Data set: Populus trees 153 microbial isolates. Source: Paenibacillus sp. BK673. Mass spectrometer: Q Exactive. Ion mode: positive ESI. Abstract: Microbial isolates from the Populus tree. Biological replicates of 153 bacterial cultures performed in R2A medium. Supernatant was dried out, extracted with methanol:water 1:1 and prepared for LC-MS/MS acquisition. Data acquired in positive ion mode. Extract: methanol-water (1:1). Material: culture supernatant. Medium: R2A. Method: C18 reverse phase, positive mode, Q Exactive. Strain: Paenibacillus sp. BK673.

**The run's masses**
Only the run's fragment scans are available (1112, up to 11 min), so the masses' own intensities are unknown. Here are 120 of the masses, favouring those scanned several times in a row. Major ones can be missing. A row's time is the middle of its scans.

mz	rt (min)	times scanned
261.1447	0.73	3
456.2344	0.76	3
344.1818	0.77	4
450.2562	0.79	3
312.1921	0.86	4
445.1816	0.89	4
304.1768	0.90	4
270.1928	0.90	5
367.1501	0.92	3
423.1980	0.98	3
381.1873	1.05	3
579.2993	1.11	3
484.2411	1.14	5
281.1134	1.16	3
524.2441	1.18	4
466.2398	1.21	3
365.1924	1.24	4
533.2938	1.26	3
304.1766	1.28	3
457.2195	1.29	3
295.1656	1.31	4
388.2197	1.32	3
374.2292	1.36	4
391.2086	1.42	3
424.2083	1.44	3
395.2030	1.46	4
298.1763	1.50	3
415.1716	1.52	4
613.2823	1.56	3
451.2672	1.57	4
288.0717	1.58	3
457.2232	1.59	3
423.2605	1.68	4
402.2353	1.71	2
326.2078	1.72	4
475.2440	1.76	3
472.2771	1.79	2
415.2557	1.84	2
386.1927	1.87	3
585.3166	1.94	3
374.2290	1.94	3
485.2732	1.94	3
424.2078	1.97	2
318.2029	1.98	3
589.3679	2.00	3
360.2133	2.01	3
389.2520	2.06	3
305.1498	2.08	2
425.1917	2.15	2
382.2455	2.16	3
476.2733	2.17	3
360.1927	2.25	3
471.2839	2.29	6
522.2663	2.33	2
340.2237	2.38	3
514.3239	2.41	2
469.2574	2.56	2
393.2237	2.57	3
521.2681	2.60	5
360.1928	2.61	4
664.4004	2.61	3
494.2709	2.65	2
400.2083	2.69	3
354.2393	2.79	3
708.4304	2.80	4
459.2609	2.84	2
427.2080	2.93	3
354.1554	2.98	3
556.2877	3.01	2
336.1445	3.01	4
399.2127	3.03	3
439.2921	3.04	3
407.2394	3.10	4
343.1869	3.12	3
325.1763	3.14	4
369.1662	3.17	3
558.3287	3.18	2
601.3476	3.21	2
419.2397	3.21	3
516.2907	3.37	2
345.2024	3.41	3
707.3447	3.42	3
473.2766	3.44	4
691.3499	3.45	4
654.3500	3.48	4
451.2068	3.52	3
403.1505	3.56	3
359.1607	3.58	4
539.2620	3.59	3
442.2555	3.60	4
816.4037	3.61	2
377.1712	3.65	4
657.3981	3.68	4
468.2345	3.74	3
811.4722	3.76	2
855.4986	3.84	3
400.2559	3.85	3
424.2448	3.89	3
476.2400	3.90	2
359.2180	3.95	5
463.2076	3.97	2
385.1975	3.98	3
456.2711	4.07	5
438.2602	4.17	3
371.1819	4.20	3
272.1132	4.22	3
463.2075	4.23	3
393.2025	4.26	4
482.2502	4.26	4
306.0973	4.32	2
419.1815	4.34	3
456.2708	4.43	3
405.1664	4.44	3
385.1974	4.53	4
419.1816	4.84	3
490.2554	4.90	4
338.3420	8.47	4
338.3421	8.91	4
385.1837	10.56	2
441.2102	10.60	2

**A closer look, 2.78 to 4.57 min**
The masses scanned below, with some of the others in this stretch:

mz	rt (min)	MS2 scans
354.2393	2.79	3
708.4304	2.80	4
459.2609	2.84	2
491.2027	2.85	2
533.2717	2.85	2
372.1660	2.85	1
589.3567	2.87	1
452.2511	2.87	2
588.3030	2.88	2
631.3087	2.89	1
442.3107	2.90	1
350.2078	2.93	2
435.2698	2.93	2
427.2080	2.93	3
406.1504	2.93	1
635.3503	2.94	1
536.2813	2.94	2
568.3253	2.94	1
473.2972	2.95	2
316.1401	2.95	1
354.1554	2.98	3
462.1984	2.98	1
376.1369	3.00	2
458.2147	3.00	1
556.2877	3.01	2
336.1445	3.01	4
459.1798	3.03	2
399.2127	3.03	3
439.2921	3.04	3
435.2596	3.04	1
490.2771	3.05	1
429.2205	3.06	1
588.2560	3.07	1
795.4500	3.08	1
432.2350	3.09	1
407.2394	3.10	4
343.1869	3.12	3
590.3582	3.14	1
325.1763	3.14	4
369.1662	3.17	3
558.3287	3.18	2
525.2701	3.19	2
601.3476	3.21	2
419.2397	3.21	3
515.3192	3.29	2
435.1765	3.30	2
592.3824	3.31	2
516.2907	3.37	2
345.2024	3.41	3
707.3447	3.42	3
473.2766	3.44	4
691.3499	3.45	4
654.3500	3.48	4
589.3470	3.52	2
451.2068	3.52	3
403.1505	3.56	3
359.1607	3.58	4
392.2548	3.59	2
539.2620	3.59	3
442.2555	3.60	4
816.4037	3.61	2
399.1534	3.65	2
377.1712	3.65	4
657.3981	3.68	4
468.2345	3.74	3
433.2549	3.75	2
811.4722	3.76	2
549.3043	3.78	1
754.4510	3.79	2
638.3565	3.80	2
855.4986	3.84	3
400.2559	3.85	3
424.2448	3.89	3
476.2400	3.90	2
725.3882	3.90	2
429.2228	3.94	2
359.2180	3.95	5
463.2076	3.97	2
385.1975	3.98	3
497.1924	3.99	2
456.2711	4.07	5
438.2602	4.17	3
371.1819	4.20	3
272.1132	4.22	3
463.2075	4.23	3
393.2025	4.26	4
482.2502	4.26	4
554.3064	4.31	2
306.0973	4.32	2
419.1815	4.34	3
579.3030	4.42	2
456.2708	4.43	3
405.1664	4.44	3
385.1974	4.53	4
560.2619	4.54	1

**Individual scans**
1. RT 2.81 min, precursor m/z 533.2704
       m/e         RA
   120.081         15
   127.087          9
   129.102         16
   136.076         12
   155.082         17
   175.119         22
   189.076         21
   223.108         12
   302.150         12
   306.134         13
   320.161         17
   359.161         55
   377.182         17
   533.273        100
Ion C25H37N6O7+, likely [M+H]+ of C25H36N6O7; structure open. Confidence 0.89.
Fragment ions:
- 127.087 C6H11N2O+
- 155.082 C7H11N2O2+
- 175.119 C6H15N4O2+
- 189.076 C8H13O5+
- 223.108 C11H15N2O3+
- 302.150 C16H20N3O3+
- 306.134 C16H20NO5+
- 320.161 C16H22N3O4+
- 359.161 C19H23N2O5+
- 377.182 C18H25N4O5+
- 533.273 C25H37N6O7+ (precursor)

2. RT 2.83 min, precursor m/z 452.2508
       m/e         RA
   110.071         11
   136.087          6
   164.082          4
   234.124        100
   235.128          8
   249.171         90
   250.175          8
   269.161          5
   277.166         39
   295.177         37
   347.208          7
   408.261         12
Best ion formula, uncertain: C21H34N5O6+. Confidence 0.60.
Fragment ions:
- 110.071 C5H8N3+
- 164.082 C8H10N3O+
- 234.124 C12H16N3O2+
- 249.171 C13H21N4O+
- 269.161 C12H21N4O3+
- 277.166 C14H21N4O2+
- 295.177 C14H23N4O3+
- 347.208 C18H27N4O3+
- 408.261 C20H34N5O4+ (CO2 lost)

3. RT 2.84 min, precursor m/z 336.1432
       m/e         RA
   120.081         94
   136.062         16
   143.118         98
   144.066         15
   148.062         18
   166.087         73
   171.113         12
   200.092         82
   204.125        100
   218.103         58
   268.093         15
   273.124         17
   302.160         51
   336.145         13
Best ion formula, uncertain: C17H22NO6+. This scan alone may not settle the call.

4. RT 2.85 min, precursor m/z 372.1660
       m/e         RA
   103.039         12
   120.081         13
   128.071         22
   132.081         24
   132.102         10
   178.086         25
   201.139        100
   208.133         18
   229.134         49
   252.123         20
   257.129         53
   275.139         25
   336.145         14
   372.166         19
The ion is C17H26NO8+. This scan alone may not settle the call. Some main peaks are unassigned, so the spectrum may be mixed.

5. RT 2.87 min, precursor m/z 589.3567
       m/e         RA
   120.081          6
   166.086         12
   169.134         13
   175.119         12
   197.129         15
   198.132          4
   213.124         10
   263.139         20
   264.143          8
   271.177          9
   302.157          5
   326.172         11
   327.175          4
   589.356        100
Ion C26H49N6O9+, likely [M+H]+ of C26H48N6O9; structure open. This scan alone may not settle the call. Confidence 0.82.
Fragment ions:
- 166.086 C9H12NO2+
- 169.134 C9H17N2O+
- 175.119 C6H15N4O2+
- 197.129 C10H17N2O2+
- 213.124 C10H17N2O3+
- 263.139 C14H19N2O3+
- 271.177 C12H23N4O3+
- 326.172 C15H24N3O5+
- 589.356 C26H49N6O9+ (precursor)
Possible structures for C26H48N6O9 [M+H]+ (probability):
- CC(=O)N(O)CCCCCNC(=O)CCC(=O)N(O)CCCCCNC(=O)CCC(=O)N(O)CCCCCNC=O, p=0.12
- CC(=O)NCCCCN(O)C(=O)CCC(=O)NCCCCCN(O)C(=O)CCC(=O)NCCCCCN(O)C(C)=O (in silico), p=0.03
- something else, p=0.85

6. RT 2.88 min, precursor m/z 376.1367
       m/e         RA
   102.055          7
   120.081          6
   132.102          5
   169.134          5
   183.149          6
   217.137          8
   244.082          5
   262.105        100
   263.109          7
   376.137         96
Best ion formula, uncertain: C17H23NNaO7+. Confidence 0.67.
Fragment ions:
- 102.055 C4H8NO2+
- 132.102 C6H14NO2+
- 244.082 C10H14NO6+
- 262.105 C12H17NNaO4+
- 376.137 C17H23NNaO7+ (precursor)

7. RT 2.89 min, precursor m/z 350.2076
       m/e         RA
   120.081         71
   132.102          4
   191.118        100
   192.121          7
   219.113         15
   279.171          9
[M+H]+ of C18H27N3O4; a weak lead is Ala-Phe-Leu, CC(C)CC(NC(=O)C(Cc1ccccc1)NC(=O)C(C)N)C(=O)O or something close to it. Confidence 0.51.
Fragment ions:
- 132.102 C6H14NO2+
- 191.118 C11H15N2O+
- 219.113 C12H15N2O2+
- 279.171 C15H23N2O3+ (C3H5NO lost)
Possible structures for C18H27N3O4 [M+H]+ (probability):
- Ala-Phe-Leu, CC(C)CC(NC(=O)C(Cc1ccccc1)NC(=O)C(C)N)C(=O)O, p=0.11
- Ala-Phe-Ile, CCC(C)C(NC(=O)C(Cc1ccccc1)NC(=O)C(C)N)C(=O)O, p=0.06
- something else, p=0.83

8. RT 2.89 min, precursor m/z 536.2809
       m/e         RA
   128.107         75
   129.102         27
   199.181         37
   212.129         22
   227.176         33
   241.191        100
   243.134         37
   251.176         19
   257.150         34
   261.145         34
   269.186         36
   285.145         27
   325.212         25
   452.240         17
Best ion formula, uncertain: C23H42N3O11+. This scan alone may not settle the call. Confidence 0.69.
Fragment ions:
- 128.107 C7H14NO+
- 199.181 C11H23N2O+
- 212.129 C11H18NO3+
- 227.176 C12H23N2O2+
- 241.191 C13H25N2O2+
- 243.134 C11H19N2O4+
- 251.176 C14H23N2O2+
- 257.150 C12H21N2O4+
- 261.145 C11H21N2O5+
- 269.186 C14H25N2O3+
- 285.145 C13H21N2O5+
- 325.212 C17H29N2O4+
- 452.240 C22H34N3O7+

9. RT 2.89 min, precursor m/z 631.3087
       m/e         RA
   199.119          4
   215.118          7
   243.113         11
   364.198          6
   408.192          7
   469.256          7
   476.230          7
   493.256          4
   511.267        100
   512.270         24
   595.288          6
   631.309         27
Best ion formula, uncertain: C30H43N6O9+. Confidence 0.67.
Fragment ions:
- 199.119 C8H15N4O2+
- 215.118 C13H15N2O+
- 243.113 C14H15N2O2+
- 408.192 C23H26N3O4+
- 469.256 C24H33N6O4+
- 476.230 C25H34NO8+
- 595.288 C30H39N6O7+ (2 H2O lost)
- 631.309 C30H43N6O9+ (precursor)

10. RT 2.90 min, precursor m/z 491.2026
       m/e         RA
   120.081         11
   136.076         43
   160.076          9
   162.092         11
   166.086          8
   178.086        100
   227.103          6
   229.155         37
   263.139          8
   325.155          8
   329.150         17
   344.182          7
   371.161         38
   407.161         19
Ion C24H31N2O9+, likely [M+H]+ of C24H30N2O9; structure open. Confidence 0.88.
Fragment ions:
- 160.076 C10H10NO+
- 162.092 C10H12NO+
- 166.086 C9H12NO2+
- 178.086 C10H12NO2+
- 227.103 C10H15N2O4+
- 229.155 C11H21N2O3+
- 263.139 C14H19N2O3+
- 325.155 C19H21N2O3+
- 329.150 C18H21N2O4+
- 371.161 C20H23N2O5+
- 407.161 C23H23N2O5+

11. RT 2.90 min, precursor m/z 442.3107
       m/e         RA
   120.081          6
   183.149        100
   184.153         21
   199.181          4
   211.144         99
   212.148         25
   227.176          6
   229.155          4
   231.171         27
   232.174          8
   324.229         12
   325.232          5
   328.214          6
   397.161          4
Best ion formula, uncertain: C22H41N4O5+. What was isolated is the M+1 isotope of that ion. Confidence 0.63.

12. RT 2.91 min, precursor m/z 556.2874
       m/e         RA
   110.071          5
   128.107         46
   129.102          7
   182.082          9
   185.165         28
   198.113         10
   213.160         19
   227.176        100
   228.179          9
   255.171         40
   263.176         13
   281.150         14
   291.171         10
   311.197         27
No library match. Formula candidates: C26H42N3O10+ 0.14. Low-mass fragments fit 128.107 C7H14NO+, 110.071 C5H8N3+.

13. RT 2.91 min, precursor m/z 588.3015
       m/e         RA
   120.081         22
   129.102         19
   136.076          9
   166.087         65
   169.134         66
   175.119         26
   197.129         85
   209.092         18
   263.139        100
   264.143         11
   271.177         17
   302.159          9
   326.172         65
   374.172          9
[M+H]+ of C29H41N5O8; probably CC(C)C(NC(=O)C1CCCN1)C(=O)NC(CCC(=O)O)C(=O)N1CCCC1C(=O)NC(Cc1ccccc1)C(=O)O or a near isomer. Confidence 0.78.
Fragment ions:
- 166.087 C9H12NO2+
- 169.134 C9H17N2O+
- 175.119 C6H15N4O2+
- 197.129 C10H17N2O2+
- 209.092 C10H13N2O3+
- 263.139 C14H19N2O3+
- 271.177 C12H23N4O3+
- 302.159 C14H24NO6+
- 326.172 C15H24N3O5+
- 374.172 C19H24N3O5+

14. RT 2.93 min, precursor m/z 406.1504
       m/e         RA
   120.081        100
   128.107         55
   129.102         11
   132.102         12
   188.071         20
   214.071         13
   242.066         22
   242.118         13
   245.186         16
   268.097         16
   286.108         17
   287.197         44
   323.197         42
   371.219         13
Best ion formula, uncertain: C20H24NO8+. This scan alone may not settle the call. Confidence 0.89.
Fragment ions:
- 128.107 C7H14NO+
- 132.102 C6H14NO2+
- 188.071 C11H10NO2+
- 214.071 C9H12NO5+
- 242.066 C10H12NO6+
- 242.118 C15H16NO2+
- 268.097 C16H14NO3+
- 286.108 C16H16NO4+

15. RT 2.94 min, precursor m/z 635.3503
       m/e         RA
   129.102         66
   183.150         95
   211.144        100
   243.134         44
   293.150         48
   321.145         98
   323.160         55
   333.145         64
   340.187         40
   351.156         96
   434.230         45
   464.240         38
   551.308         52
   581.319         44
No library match. Formula: undetermined. Mass differences fit 3 H2O to 581.319.

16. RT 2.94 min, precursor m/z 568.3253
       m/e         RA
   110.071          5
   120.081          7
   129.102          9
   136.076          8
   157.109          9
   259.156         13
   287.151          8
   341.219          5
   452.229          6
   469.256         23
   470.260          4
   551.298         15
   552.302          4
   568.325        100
Ion C29H42N7O5+, likely [M+H]+ of C29H41N7O5; structure open. Confidence 0.89.
Fragment ions:
- 110.071 C5H8N3+
- 157.109 C6H13N4O+
- 259.156 C14H19N4O+
- 287.151 C15H19N4O2+
- 341.219 C16H29N4O4+
- 452.229 C24H30N5O4+
- 469.256 C24H33N6O4+ (C5H9NO lost)
- 551.298 C29H39N6O5+ (NH3 lost)
- 568.325 C29H42N7O5+ (precursor)
Possible structures for C29H41N7O5 [M+H]+ (probability):
- CC(C)C(NC(=O)C(Cc1ccccc1)NC(=O)C(Cc1ccccc1)NC(=O)C(N)CCCNC(=N)N)C(=O)O (in silico), p=0.17
- something else, p=0.83

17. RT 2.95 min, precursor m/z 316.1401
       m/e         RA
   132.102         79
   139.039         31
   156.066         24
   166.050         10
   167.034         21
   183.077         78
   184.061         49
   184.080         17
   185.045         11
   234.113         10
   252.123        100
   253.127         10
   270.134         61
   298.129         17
Ion C14H22NO7+, likely [M+H]+ of C14H21NO7; structure open. Confidence 0.89.
Fragment ions:
- 132.102 C6H14NO2+
- 139.039 C7H7O3+
- 156.066 C7H10NO3+
- 166.050 C8H8NO3+
- 167.034 C8H7O4+
- 184.061 C8H10NO4+
- 185.045 C8H9O5+
- 234.113 C13H16NO3+
- 252.123 C13H18NO4+ (CH2O2 + H2O lost)
- 270.134 C13H20NO5+ (CH2O2 lost)
- 298.129 C14H20NO6+ (H2O lost)

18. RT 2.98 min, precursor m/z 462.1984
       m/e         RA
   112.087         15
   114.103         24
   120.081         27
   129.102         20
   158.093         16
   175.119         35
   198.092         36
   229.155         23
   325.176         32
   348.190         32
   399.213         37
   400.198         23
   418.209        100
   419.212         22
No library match. Formula: undetermined. Mass differences fit CO2 to 418.209. Low-mass fragments fit 158.093 C6H12N3O2+, 114.103 C5H12N3+, 112.087 C5H10N3+.

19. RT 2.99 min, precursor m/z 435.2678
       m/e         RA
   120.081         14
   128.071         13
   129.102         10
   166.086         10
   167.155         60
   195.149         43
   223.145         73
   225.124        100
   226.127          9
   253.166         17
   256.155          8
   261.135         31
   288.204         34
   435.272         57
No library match. Formula: undetermined. Low-mass fragments fit 167.155 C10H19N2+, 128.071 C6H10NO2+.

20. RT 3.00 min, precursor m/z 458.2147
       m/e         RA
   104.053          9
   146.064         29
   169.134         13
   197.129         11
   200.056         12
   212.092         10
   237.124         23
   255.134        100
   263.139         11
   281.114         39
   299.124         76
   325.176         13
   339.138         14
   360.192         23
Best ion formula, uncertain: C20H32N3O9+. This scan alone may not settle the call. Confidence 0.65.
Fragment ions:
- 169.134 C9H17N2O+
- 197.129 C10H17N2O2+
- 200.056 C8H10NO5+
- 212.092 C10H14NO4+
- 237.124 C12H17N2O3+
- 255.134 C12H19N2O4+
- 263.139 C14H19N2O3+
- 281.114 C13H17N2O5+
- 299.124 C13H19N2O6+
- 325.176 C16H25N2O5+
- 360.192 C19H26N3O4+

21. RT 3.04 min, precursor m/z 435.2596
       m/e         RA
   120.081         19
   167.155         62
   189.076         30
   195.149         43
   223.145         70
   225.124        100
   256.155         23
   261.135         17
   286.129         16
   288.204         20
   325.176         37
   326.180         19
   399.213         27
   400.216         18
Ion C22H35N4O5+, likely [M+H]+ of C22H34N4O5; structure open. This scan alone may not settle the call. Confidence 0.75.
Fragment ions:
- 167.155 C10H19N2+
- 189.076 C8H13O5+
- 195.149 C11H19N2O+
- 223.145 C12H19N2O2+
- 225.124 C11H17N2O3+
- 256.155 C13H22NO4+
- 261.135 C13H17N4O2+
- 325.176 C16H25N2O5+

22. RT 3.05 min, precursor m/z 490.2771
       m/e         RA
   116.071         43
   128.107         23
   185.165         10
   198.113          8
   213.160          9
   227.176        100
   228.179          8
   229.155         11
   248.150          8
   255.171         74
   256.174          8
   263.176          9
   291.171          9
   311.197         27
Best ion formula, uncertain: C22H40N3O9+. This spectrum alone may not be enough to confirm it. Confidence 0.78.
Fragment ions:
- 116.071 C5H10NO2+
- 128.107 C7H14NO+
- 185.165 C10H21N2O+
- 198.113 C10H16NO3+
- 213.160 C11H21N2O2+
- 227.176 C12H23N2O2+
- 229.155 C11H21N2O3+
- 248.150 C11H22NO5+
- 255.171 C13H23N2O3+
- 263.176 C15H23N2O2+
- 311.197 C16H27N2O4+

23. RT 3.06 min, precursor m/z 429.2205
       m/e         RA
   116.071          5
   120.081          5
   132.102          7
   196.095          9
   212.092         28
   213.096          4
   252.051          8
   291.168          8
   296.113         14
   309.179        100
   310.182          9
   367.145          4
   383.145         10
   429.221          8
Ion C18H34N2NaO8+, likely [M+Na]+ of C18H34N2O8; structure open. Another ion of the same compound would help confirm this. Confidence 0.82.
Fragment ions:
- 116.071 C5H10NO2+
- 132.102 C6H14NO2+
- 196.095 C8H15NNaO3+
- 212.092 C10H14NO4+
- 291.168 C14H24N2NaO3+
- 309.179 C14H26N2NaO4+
- 429.221 C18H34N2NaO8+ (precursor)

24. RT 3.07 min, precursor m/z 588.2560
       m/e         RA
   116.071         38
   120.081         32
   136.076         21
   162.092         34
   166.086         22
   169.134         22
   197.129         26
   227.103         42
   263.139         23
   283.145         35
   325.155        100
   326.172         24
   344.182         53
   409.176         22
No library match. Formula candidates: C29H38N3O10+ 0.13. Low-mass fragments fit 169.134 C9H17N2O+, 116.071 C5H10NO2+.

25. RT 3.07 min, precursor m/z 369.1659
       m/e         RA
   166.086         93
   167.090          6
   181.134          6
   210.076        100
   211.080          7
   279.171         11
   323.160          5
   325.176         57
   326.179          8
Ion C17H25N2O7+, likely [M+H]+ of C17H24N2O7; structure open. Confidence 0.88.
Fragment ions:
- 166.086 C9H12NO2+
- 181.134 C10H17N2O+
- 210.076 C10H12NO4+
- 279.171 C15H23N2O3+ (C2H2O4 lost)
- 323.160 C16H23N2O5+ (CH2O2 lost)
- 325.176 C16H25N2O5+ (CO2 lost)

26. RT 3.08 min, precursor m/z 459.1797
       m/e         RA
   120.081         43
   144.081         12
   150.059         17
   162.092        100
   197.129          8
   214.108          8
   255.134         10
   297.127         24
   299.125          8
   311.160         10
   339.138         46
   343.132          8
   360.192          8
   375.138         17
Ion C20H31N2O8S+, likely [M+H]+ of C20H30N2O8S; structure open. Confidence 0.88.
Fragment ions:
- 144.081 C10H10N+
- 150.059 C5H12NO2S+
- 162.092 C10H12NO+
- 197.129 C10H17N2O2+
- 214.108 C10H16NO4+
- 255.134 C12H19N2O4+
- 297.127 C14H21N2O3S+
- 299.125 C13H19N2O6+
- 311.160 C15H23N2O5+
- 339.138 C16H23N2O4S+
- 343.132 C15H23N2O5S+
- 375.138 C19H23N2O4S+

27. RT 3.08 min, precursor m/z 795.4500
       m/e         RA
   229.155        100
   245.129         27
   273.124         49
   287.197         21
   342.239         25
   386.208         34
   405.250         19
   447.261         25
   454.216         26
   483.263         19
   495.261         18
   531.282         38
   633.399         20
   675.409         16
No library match. Formula: undetermined. Mass differences fit C6H10O5 to 633.399.

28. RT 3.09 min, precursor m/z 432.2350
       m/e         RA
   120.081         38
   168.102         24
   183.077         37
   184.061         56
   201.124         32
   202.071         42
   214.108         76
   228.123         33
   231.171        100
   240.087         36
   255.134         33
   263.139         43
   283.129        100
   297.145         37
Ion C19H34N3O8+, likely [M+H]+ of C19H33N3O8; structure open. Confidence 0.85.
Fragment ions:
- 168.102 C9H14NO2+
- 183.077 C8H11N2O3+
- 184.061 C8H10NO4+
- 201.124 C9H17N2O3+
- 202.071 C8H12NO5+
- 214.108 C10H16NO4+
- 228.123 C11H18NO4+
- 231.171 C11H23N2O3+
- 240.087 C11H14NO5+
- 255.134 C12H19N2O4+
- 283.129 C13H19N2O5+
- 297.145 C14H21N2O5+

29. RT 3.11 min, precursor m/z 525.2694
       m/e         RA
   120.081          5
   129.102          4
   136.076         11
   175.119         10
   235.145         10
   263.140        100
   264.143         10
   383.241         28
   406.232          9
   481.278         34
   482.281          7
Best ion formula, uncertain: C28H37N4O6+. This scan alone may not settle the call. Confidence 0.86.
Fragment ions:
- 175.119 C6H15N4O2+
- 235.145 C13H19N2O2+
- 263.140 C14H19N2O3+

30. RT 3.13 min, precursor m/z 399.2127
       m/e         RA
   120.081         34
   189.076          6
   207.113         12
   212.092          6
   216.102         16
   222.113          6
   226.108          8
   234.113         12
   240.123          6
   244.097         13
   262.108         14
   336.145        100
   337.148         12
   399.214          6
Ion C19H31N2O7+, likely [M+H]+ of C19H30N2O7; structure open. This scan alone may not settle the call. Confidence 0.81.
Fragment ions:
- 189.076 C8H13O5+
- 207.113 C11H15N2O2+
- 212.092 C10H14NO4+
- 216.102 C13H14NO2+
- 222.113 C12H16NO3+
- 226.108 C11H16NO4+
- 234.113 C13H16NO3+
- 240.123 C12H18NO4+
- 336.145 C17H22NO6+
- 399.214 C19H31N2O7+ (precursor)

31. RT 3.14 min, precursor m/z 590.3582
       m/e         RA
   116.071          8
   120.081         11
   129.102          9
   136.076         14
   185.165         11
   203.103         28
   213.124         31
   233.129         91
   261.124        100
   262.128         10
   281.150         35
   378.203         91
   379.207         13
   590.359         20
Ion C30H48N5O7+, likely [M+H]+ of C30H47N5O7; structure open. Confidence 0.89.
Fragment ions:
- 116.071 C5H10NO2+
- 185.165 C10H21N2O+
- 203.103 C8H15N2O4+
- 213.124 C10H17N2O3+
- 233.129 C13H17N2O2+
- 261.124 C14H17N2O3+
- 281.150 C14H21N2O4+
- 378.203 C19H28N3O5+
- 590.359 C30H48N5O7+ (precursor)

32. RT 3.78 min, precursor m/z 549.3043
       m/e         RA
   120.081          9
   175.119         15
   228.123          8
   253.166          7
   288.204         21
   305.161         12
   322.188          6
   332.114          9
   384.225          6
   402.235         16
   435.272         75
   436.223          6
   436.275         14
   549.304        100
Ion C26H41N6O7+, likely [M+H]+ of C26H40N6O7; structure open. Confidence 0.90.
Fragment ions:
- 175.119 C6H15N4O2+
- 228.123 C11H18NO4+
- 253.166 C12H21N4O2+
- 288.204 C12H26N5O3+
- 305.161 C15H21N4O3+
- 322.188 C15H24N5O3+
- 332.114 C17H18NO6+
- 384.225 C17H30N5O5+
- 402.235 C17H32N5O6+
- 435.272 C21H35N6O4+
- 436.223 C25H30N3O4+
- 549.304 C26H41N6O7+ (precursor)

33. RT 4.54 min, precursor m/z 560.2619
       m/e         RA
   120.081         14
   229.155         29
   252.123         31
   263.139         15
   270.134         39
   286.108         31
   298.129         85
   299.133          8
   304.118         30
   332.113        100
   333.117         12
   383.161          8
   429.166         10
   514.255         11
Ion C28H38N3O9+, likely [M+H]+ of C28H37N3O9; structure open. Confidence 0.90. Likely class: Carboxylic acids and derivatives.
Fragment ions:
- 229.155 C11H21N2O3+
- 252.123 C13H18NO4+
- 263.139 C14H19N2O3+
- 270.134 C13H20NO5+
- 286.108 C16H16NO4+
- 298.129 C14H20NO6+
- 304.118 C16H18NO5+
- 332.113 C17H18NO6+
- 383.161 C21H23N2O5+
- 429.166 C22H25N2O7+
- 514.255 C27H36N3O7+ (CH2O2 lost)

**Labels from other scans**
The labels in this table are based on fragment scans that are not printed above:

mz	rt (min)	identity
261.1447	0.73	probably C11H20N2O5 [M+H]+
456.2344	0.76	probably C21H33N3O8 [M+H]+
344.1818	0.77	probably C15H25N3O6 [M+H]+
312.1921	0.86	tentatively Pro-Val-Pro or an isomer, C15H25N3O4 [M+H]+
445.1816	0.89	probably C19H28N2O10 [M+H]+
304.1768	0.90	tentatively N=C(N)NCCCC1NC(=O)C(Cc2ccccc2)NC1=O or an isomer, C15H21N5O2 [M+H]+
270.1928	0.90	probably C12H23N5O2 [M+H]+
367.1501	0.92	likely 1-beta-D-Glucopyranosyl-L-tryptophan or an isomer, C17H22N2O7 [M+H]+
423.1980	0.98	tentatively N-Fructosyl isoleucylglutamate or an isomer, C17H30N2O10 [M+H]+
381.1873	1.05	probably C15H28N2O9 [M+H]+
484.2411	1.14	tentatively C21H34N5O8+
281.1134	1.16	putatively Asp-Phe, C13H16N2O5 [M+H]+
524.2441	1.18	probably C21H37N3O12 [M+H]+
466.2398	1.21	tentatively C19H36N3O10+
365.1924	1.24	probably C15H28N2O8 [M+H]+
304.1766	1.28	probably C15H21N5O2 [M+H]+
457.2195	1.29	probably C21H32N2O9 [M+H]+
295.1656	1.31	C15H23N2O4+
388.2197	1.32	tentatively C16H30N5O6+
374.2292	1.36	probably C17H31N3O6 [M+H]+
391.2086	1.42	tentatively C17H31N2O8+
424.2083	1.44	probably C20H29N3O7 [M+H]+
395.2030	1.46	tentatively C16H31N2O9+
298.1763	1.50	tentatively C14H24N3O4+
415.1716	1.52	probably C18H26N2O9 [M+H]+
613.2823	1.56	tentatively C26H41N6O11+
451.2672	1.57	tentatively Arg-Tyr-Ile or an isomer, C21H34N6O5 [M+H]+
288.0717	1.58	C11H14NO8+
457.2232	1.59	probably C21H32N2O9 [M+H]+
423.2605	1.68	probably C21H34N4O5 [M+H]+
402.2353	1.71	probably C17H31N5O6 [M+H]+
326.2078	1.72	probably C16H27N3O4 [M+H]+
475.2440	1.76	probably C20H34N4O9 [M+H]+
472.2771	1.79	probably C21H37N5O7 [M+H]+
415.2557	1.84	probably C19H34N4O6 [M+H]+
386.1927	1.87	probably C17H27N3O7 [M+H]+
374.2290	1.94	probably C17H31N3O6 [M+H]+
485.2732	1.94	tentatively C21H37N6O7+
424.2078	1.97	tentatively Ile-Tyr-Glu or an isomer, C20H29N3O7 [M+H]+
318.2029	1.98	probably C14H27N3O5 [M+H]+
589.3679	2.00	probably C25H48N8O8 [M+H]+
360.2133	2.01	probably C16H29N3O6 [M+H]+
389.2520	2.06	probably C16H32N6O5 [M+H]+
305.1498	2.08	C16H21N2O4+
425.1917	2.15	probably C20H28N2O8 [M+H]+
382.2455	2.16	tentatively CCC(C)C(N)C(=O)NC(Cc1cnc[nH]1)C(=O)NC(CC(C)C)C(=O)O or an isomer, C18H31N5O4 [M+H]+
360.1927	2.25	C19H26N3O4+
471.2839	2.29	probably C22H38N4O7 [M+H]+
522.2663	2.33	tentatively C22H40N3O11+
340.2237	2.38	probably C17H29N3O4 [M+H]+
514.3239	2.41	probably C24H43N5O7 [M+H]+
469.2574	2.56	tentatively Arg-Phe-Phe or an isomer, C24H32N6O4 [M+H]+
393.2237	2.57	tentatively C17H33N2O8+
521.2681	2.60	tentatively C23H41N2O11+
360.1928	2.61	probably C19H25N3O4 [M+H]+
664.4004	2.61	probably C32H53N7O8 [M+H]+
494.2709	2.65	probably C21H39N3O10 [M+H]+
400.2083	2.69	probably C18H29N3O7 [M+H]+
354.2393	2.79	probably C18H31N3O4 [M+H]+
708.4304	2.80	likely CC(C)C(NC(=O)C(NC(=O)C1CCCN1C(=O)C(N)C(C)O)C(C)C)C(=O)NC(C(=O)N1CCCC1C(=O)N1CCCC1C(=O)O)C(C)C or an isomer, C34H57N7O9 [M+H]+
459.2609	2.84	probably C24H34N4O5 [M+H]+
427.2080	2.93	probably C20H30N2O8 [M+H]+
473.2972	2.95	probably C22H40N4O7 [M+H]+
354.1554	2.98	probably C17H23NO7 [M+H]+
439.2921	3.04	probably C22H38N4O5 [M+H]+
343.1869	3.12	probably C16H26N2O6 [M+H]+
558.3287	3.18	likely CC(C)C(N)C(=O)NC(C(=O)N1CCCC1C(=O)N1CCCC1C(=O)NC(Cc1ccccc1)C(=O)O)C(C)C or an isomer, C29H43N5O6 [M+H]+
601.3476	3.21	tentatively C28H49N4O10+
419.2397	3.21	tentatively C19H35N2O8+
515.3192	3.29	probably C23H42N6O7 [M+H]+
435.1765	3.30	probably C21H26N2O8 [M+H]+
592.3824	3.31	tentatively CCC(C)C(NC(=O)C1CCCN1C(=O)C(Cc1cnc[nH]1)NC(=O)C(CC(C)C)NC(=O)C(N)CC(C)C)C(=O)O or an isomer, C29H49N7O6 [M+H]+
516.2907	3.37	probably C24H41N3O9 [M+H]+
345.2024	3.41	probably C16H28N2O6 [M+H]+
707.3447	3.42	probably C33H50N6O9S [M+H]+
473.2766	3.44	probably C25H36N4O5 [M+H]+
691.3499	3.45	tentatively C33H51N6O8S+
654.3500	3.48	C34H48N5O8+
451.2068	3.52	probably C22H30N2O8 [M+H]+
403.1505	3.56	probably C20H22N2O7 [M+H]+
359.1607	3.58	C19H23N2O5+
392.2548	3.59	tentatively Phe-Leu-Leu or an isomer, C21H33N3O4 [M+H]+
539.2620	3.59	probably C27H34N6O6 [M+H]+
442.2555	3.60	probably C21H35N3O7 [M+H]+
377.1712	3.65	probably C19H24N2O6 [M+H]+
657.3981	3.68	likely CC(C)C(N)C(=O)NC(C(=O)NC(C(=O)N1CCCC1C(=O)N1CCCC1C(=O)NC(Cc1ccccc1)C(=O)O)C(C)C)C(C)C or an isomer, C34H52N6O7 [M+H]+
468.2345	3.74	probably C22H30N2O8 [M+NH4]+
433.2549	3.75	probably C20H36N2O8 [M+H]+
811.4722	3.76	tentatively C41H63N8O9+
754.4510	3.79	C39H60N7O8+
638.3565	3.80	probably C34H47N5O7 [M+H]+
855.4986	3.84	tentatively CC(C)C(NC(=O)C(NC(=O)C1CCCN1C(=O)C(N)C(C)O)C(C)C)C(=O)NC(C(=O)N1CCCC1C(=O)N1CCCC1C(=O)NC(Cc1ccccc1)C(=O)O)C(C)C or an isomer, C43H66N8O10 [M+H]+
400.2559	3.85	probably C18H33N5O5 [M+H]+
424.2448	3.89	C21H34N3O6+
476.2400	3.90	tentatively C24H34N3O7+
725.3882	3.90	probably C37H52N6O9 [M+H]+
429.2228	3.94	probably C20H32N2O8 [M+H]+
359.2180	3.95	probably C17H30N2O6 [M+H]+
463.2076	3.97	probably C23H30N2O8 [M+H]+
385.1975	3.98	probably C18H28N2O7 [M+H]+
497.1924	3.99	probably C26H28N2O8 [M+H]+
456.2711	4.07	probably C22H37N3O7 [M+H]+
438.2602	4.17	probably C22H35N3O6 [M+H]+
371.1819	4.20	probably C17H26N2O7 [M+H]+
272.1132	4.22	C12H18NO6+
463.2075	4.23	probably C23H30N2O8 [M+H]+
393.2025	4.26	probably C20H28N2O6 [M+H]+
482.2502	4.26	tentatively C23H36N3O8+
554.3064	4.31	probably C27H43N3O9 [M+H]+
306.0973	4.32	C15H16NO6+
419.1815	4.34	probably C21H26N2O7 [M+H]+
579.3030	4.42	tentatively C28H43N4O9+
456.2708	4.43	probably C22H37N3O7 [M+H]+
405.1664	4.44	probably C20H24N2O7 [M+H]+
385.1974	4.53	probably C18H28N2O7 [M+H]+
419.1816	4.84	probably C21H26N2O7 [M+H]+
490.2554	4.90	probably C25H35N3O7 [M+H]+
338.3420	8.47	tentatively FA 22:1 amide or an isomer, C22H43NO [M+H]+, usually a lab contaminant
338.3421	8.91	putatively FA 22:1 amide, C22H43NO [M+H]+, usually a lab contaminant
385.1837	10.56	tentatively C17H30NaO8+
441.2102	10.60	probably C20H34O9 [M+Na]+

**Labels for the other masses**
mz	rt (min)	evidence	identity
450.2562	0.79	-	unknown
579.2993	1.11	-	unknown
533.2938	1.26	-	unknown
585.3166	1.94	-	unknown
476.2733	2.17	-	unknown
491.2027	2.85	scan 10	probably C24H30N2O9 [M+H]+
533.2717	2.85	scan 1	probably C25H36N6O7 [M+H]+
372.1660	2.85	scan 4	probably C17H26NO8+ (the spectrum may be mixed)
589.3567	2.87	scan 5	probably C26H48N6O9 [M+H]+
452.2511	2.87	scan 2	tentatively C21H34N5O6+
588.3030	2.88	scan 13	likely CC(C)C(NC(=O)C1CCCN1)C(=O)NC(CCC(=O)O)C(=O)N1CCCC1C(=O)NC(Cc1ccccc1)C(=O)O or an isomer, C29H41N5O8 [M+H]+
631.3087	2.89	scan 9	tentatively C30H43N6O9+
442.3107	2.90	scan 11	perhaps an isotope peak of C22H41N4O5+
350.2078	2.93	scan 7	tentatively Ala-Phe-Leu or an isomer, C18H27N3O4 [M+H]+
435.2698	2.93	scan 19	unknown
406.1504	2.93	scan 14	tentatively C20H24NO8+
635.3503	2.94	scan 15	unknown
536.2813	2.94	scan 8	tentatively C23H42N3O11+
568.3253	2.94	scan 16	probably C29H41N7O5 [M+H]+
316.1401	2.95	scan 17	probably C14H21NO7 [M+H]+
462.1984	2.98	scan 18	unknown
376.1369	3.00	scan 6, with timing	probably [M+Na]+ of the molecule that gives 354.1554 (C17H23NO7)
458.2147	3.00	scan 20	tentatively C20H32N3O9+
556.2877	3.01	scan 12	unknown
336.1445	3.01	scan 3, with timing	probably [M+H-H2O]+ of the molecule that gives 354.1554 (C17H23NO7)
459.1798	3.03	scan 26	probably C20H30N2O8S [M+H]+
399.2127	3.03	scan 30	probably C19H30N2O7 [M+H]+
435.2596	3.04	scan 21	probably C22H34N4O5 [M+H]+
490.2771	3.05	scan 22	tentatively C22H40N3O9+
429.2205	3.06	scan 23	probably C18H34N2O8 [M+Na]+
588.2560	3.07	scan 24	unknown
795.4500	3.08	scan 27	unknown
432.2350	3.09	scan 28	probably C19H33N3O8 [M+H]+
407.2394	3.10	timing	probably [M+H]+ of the molecule that gives 429.2205 (C18H34N2O8)
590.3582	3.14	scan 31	probably C30H47N5O7 [M+H]+
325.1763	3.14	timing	probably [M+H-H2O]+ of the molecule that gives 343.1869 (C16H26N2O6)
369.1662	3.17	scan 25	probably C17H24N2O7 [M+H]+
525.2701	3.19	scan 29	tentatively C28H37N4O6+
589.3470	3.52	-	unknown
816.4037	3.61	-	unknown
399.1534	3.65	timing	probably [M+Na]+ of the molecule that gives 377.1712 (C19H24N2O6)
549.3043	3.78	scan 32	probably C26H40N6O7 [M+H]+
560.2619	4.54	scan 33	probably C28H37N3O9 [M+H]+

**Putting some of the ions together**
- At 2.98 min, 3 masses probably come from one molecule, C17H23NO7: 354.1554 [M+H]+, 376.1369 [M+Na]+ and 336.1445 [M+H-H2O]+.
- At 3.06 min, 2 masses probably come from one molecule, C18H34N2O8: 429.2205 [M+Na]+ and 407.2394 [M+H]+.
- At 3.12 min, 2 masses probably come from one molecule, C16H26N2O6: 343.1869 [M+H]+ and 325.1763 [M+H-H2O]+.
- At 3.65 min, 2 masses probably come from one molecule, C19H24N2O6: 377.1712 [M+H]+ and 399.1534 [M+Na]+.